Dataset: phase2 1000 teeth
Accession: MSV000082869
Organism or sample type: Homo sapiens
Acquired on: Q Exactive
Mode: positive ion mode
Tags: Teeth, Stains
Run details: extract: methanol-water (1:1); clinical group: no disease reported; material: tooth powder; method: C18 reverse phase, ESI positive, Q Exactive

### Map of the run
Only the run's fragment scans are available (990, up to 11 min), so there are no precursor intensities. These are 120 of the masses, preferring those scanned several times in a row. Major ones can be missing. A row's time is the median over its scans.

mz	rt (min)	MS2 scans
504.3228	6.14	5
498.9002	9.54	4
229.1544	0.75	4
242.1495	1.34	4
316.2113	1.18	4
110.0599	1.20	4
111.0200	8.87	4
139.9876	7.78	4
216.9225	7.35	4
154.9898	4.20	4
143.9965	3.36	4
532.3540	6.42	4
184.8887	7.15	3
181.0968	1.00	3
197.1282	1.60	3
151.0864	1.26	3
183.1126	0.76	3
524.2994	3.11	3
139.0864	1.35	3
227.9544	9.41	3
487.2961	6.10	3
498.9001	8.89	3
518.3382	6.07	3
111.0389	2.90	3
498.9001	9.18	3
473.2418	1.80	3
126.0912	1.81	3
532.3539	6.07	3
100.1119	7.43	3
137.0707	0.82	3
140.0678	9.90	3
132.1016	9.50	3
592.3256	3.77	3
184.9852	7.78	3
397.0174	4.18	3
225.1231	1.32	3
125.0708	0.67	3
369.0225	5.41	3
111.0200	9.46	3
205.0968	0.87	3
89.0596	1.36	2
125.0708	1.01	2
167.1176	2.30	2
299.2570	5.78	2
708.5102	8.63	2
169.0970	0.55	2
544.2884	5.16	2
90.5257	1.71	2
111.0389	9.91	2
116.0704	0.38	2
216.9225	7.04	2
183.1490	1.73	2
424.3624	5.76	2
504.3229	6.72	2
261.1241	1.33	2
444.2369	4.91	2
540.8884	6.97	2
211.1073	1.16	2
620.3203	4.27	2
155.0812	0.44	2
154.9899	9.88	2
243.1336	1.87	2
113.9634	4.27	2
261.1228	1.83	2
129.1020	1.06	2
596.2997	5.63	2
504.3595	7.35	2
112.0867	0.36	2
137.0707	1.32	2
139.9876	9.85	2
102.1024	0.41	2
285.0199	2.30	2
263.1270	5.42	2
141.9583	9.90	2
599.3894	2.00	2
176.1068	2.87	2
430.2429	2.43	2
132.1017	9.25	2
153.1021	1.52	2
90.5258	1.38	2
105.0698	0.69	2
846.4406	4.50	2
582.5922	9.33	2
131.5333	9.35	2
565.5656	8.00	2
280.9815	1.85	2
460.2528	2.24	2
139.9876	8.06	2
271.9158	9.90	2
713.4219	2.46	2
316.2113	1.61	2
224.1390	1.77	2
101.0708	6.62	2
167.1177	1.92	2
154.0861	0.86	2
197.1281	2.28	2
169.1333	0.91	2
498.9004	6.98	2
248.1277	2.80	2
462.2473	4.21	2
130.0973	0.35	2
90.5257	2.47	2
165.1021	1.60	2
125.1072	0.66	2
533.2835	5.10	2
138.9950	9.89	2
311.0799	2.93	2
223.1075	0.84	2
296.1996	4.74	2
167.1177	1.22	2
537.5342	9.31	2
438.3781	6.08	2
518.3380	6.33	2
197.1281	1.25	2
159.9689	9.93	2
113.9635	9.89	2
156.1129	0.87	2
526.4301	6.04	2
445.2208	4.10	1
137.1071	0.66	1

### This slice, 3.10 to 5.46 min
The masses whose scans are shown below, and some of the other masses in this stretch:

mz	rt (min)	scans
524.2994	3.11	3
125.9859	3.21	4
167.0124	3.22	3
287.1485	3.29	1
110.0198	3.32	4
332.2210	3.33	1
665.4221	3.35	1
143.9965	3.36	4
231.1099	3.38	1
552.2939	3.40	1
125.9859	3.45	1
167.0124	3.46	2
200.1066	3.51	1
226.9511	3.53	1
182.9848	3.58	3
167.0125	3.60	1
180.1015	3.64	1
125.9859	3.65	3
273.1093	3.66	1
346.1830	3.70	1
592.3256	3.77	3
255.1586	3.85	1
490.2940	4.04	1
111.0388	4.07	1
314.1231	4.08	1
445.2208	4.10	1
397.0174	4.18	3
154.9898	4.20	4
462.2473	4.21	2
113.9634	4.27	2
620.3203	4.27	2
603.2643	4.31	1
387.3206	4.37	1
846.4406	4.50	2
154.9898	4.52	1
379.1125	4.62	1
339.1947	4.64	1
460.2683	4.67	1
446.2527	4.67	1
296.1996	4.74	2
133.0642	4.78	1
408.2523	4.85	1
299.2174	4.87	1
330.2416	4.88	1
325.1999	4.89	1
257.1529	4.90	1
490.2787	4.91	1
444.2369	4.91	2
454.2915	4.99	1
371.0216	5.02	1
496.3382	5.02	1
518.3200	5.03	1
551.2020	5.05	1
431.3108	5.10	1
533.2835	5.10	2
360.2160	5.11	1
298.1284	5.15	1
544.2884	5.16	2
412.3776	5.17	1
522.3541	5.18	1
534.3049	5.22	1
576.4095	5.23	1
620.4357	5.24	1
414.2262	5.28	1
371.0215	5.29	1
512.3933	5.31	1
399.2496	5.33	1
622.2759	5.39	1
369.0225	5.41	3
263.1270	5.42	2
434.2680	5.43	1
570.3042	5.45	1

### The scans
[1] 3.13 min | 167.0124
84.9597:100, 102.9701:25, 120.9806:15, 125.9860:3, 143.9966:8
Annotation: Reads as inorganic or metal-containing ion. Estimated probability 0.80.

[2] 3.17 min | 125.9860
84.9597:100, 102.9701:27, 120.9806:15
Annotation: Reads as calcium adduct ion (CaC3H4NO2+). Estimated probability 0.65.

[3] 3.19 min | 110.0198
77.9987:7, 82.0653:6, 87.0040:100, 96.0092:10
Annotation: Reads as inorganic or metal-containing ion. A better scan would help confirm this. Estimated probability 0.90.

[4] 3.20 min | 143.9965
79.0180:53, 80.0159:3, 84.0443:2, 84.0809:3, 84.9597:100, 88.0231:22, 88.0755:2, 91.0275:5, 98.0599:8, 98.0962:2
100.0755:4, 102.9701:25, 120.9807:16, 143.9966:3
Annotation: Reads as calcium adduct ion (CaC3H6NO3+). Estimated probability 0.58.

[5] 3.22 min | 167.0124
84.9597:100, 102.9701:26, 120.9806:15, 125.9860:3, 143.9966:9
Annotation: Reads as inorganic or metal-containing ion. Estimated probability 0.80.

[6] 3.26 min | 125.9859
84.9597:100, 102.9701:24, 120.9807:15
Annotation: Reads as calcium adduct ion (CaC3H4NO2+). Estimated probability 0.65.

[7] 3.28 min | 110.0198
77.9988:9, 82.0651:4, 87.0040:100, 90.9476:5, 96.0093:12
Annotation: Reads as inorganic or metal-containing ion. A better scan would help confirm this. Estimated probability 0.90.

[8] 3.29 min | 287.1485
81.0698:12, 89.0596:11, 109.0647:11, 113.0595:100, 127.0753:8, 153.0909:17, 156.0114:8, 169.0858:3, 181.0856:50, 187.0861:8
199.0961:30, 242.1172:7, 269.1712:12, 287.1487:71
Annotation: Ranked ion formulas (unconfirmed): C14H23O6+, score 0.54. If right, neutral C14H22O6, [M+H]+. Under C14H23O6+: fragment formulas: 199.0961 C10H15O4+, 181.0856 C10H13O3+, 153.0909 C9H13O2+, 127.0753 C7H11O2+, 113.0595 C6H9O2+, 109.0647 C7H9O+, 89.0596 C4H9O2+, 81.0698 C6H9+. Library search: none.

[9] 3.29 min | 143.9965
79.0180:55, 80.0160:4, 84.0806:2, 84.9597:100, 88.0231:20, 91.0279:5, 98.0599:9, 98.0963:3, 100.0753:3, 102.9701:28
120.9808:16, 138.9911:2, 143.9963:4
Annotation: Reads as calcium adduct ion (CaC3H6NO3+). Estimated probability 0.58.

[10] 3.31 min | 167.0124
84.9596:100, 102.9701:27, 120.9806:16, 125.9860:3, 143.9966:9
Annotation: Reads as inorganic or metal-containing ion. Estimated probability 0.80.

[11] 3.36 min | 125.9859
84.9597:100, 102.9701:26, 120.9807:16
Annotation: Reads as calcium adduct ion (CaC3H4NO2+). Estimated probability 0.65.

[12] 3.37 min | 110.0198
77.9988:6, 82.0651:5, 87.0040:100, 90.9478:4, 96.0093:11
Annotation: Reads as inorganic or metal-containing ion. A better scan would help confirm this. Estimated probability 0.90.

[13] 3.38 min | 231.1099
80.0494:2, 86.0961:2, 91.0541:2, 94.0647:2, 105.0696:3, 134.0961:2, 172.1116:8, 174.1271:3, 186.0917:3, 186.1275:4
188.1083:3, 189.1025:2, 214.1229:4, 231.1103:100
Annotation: The ion is C11H16N2NaO2+. This ion alone may not settle the call.

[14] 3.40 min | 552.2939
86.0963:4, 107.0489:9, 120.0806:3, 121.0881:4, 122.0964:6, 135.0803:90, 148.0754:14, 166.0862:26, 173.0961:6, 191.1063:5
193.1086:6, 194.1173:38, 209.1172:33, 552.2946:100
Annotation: Best ion formula, uncertain: C32H42NO7+. Estimated probability 0.61.
Candidates for C32H41NO7 [M+H]+, with the chance of each:
  CCN(CC)c1ccc(C(=O)OCC(O)COc2ccc(C(C)(C)c3ccc(OCC(O)CO)cc3)cc2)cc1 (in silico) 12%
  none of these 88%
Annotated peaks:
  86.0963: C5H12N+
  107.0489: C7H7O+
  122.0964: C8H12N+
  135.0803: C9H11O+
  148.0754: C9H10NO+
  166.0862: C9H12NO2+
  173.0961: C12H13O+
  191.1063: C12H15O2+
  194.1173: C11H16NO2+
  209.1172: C12H17O3+
  552.2946: precursor

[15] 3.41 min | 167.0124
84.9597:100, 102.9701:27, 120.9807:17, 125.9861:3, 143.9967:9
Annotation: Reads as inorganic or metal-containing ion. Estimated probability 0.80.

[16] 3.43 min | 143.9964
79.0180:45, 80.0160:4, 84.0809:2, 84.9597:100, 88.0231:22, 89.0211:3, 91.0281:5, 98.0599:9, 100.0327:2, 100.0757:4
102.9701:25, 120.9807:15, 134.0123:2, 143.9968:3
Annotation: Reads as calcium adduct ion (CaC3H6NO3+). Estimated probability 0.58.

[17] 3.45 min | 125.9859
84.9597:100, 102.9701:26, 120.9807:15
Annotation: Reads as calcium adduct ion (CaC3H4NO2+). Estimated probability 0.65.

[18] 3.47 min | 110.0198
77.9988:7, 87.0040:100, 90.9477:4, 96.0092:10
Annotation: Reads as inorganic or metal-containing ion. Estimated probability 0.92.

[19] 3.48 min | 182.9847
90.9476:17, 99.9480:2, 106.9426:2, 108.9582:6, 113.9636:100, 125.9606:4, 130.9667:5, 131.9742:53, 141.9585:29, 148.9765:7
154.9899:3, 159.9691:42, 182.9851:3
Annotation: Reads as inorganic or metal-containing ion. Estimated probability 0.80.

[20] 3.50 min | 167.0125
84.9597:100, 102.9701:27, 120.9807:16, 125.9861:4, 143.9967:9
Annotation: Reads as inorganic or metal-containing ion. Estimated probability 0.80.

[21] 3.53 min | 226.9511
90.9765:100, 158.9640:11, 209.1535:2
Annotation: Reads as salt cluster ion. A better scan would help confirm this. Estimated probability 0.95.

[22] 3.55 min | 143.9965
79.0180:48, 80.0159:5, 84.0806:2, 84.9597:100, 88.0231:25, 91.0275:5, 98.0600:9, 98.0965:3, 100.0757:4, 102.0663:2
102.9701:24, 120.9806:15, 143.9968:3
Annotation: Reads as calcium adduct ion (CaC3H6NO3+). Estimated probability 0.58.

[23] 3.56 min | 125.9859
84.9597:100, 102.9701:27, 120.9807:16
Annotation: Reads as calcium adduct ion (CaC3H4NO2+). Estimated probability 0.65.

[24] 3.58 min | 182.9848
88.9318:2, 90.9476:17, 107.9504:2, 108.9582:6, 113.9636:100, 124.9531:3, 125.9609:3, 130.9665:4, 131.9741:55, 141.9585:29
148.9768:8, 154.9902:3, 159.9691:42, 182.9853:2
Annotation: Reads as inorganic or metal-containing ion. Estimated probability 0.80.

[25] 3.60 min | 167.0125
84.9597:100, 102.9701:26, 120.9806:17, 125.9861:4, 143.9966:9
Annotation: Reads as inorganic or metal-containing ion. Estimated probability 0.80.

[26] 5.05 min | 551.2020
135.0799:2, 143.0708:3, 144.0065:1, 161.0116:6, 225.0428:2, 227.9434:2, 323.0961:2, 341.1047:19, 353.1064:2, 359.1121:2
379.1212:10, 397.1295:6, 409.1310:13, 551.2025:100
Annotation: Best ion formula, uncertain: C29H36KO8+. This ion alone may not settle the call.

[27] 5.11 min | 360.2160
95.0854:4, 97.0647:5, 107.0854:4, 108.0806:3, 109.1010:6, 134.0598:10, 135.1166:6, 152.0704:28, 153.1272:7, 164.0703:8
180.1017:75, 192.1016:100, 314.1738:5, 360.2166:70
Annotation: The ion is C21H30NO4+. Estimated probability 1.00.
Annotated peaks:
  97.0647: C6H9O+
  109.1010: C8H13+
  134.0598: C8H8NO+
  135.1166: C10H15+
  152.0704: C8H10NO2+
  153.1272: C10H17O+
  164.0703: C9H10NO2+
  180.1017: C10H14NO2+
  192.1016: C11H14NO2+
  314.1738: C19H24NO3+ (loss of C2H6O)
  360.2166: precursor

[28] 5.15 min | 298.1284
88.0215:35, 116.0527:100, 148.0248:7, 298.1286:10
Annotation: Best ion formula, uncertain: C15H24NOS2+. Estimated probability 0.51.
Annotated peaks:
  88.0215: C3H6NS+
  116.0527: C5H10NS+
  148.0248: C5H10NS2+
  298.1286: precursor

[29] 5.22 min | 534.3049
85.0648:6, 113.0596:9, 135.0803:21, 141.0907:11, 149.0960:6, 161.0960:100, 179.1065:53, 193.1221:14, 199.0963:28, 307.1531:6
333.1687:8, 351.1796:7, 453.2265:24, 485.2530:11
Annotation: Ion C29H44NO8+, likely [M+NH4]+ of C29H40O8; structure open. Estimated probability 0.99.
Annotated peaks:
  85.0648: C5H9O+
  113.0596: C6H9O2+
  135.0803: C9H11O+
  141.0907: C8H13O2+
  149.0960: C10H13O+
  161.0960: C11H13O+
  179.1065: C11H15O2+
  193.1221: C12H17O2+
  199.0963: C10H15O4+
  307.1531: C17H23O5+
  333.1687: C19H25O5+
  351.1796: C19H27O6+
  453.2265: C27H33O6+
  485.2530: C28H37O7+

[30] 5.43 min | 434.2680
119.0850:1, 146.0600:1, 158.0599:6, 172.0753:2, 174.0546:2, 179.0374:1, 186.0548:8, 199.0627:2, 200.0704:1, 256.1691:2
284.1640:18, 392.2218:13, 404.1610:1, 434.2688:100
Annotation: Best ion formula, uncertain: C28H36NO3+. Estimated probability 0.74.
Annotated peaks:
  119.0850: C9H11+
  146.0600: C9H8NO+
  158.0599: C10H8NO+
  172.0753: C11H10NO+
  174.0546: C10H8NO2+
  186.0548: C11H8NO2+
  200.0704: C12H10NO2+
  256.1691: C17H22NO+
  284.1640: C18H22NO2+
  392.2218: C25H30NO3+ (loss of C3H6)
  434.2688: precursor

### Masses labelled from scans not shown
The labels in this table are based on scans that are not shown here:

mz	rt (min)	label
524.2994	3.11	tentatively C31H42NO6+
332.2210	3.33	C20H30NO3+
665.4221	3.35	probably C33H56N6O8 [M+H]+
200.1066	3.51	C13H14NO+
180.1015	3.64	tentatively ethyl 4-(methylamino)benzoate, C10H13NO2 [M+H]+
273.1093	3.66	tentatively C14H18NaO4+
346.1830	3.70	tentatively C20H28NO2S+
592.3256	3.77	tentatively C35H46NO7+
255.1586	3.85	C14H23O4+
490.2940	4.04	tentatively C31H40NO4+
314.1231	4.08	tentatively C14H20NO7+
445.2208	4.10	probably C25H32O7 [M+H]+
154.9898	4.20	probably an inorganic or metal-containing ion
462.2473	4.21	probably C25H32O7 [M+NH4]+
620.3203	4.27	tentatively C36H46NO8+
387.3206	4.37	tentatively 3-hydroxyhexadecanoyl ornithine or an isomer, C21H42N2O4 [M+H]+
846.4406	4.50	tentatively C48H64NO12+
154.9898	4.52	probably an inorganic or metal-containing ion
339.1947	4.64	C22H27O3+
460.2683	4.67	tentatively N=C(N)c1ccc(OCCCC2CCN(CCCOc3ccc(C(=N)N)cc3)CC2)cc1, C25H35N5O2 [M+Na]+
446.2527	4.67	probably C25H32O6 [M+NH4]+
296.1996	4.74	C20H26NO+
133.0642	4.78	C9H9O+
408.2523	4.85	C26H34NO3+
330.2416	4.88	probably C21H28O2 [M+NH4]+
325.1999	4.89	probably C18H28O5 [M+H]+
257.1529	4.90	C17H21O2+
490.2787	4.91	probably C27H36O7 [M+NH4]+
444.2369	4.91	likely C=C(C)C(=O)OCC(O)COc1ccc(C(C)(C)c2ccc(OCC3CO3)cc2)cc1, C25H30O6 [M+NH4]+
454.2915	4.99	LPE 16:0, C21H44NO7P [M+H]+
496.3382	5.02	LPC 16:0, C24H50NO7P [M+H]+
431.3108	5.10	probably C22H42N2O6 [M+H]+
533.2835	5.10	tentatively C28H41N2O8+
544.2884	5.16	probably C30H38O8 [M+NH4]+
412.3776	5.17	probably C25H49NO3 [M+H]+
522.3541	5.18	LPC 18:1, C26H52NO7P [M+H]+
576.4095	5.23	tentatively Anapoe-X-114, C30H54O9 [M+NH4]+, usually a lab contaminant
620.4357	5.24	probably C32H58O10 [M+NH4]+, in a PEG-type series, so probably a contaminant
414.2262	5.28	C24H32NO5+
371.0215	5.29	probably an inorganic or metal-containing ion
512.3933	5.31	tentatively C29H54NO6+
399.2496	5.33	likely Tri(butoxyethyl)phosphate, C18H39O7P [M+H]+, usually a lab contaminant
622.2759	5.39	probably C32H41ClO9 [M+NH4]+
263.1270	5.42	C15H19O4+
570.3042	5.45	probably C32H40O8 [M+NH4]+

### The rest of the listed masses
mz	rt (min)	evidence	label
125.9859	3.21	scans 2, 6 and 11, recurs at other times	probably a calcium adduct ion (perhaps background, or a peak's tail)
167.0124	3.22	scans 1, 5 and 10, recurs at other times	probably an inorganic or metal-containing ion (perhaps background, or a peak's tail)
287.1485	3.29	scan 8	not assigned
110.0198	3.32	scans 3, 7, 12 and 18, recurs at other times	probably an inorganic or metal-containing ion (perhaps background, or a peak's tail)
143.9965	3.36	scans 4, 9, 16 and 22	probably a calcium adduct ion
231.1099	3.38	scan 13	probably C11H16N2NaO2+
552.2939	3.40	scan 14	tentatively C32H42NO7+
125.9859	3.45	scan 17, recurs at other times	probably a calcium adduct ion (perhaps background, or a peak's tail)
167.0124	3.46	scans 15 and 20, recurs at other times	probably an inorganic or metal-containing ion (perhaps background, or a peak's tail)
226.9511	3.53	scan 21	probably a salt cluster ion
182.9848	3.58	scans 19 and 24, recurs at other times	probably an inorganic or metal-containing ion (perhaps background, or a peak's tail)
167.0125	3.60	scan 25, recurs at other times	probably an inorganic or metal-containing ion (perhaps background, or a peak's tail)
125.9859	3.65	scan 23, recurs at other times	probably a calcium adduct ion (perhaps background, or a peak's tail)
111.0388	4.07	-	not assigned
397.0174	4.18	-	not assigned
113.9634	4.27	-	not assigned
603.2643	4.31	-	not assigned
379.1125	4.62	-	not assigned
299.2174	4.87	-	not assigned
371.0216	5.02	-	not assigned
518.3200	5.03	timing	probably [M+Na]+ of the molecule that gives 496.3382 (LPC 16:0)
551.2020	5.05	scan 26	tentatively C29H36KO8+
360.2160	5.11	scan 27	C21H30NO4+
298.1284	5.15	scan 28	tentatively C15H24NOS2+
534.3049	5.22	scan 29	probably C29H40O8 [M+NH4]+
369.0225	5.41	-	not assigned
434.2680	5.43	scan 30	tentatively C28H36NO3+

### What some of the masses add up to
- At 5.02 min, 2 masses probably come from one molecule, LPC 16:0 (C24H50NO7P): 496.3382 [M+H]+ and 518.3200 [M+Na]+.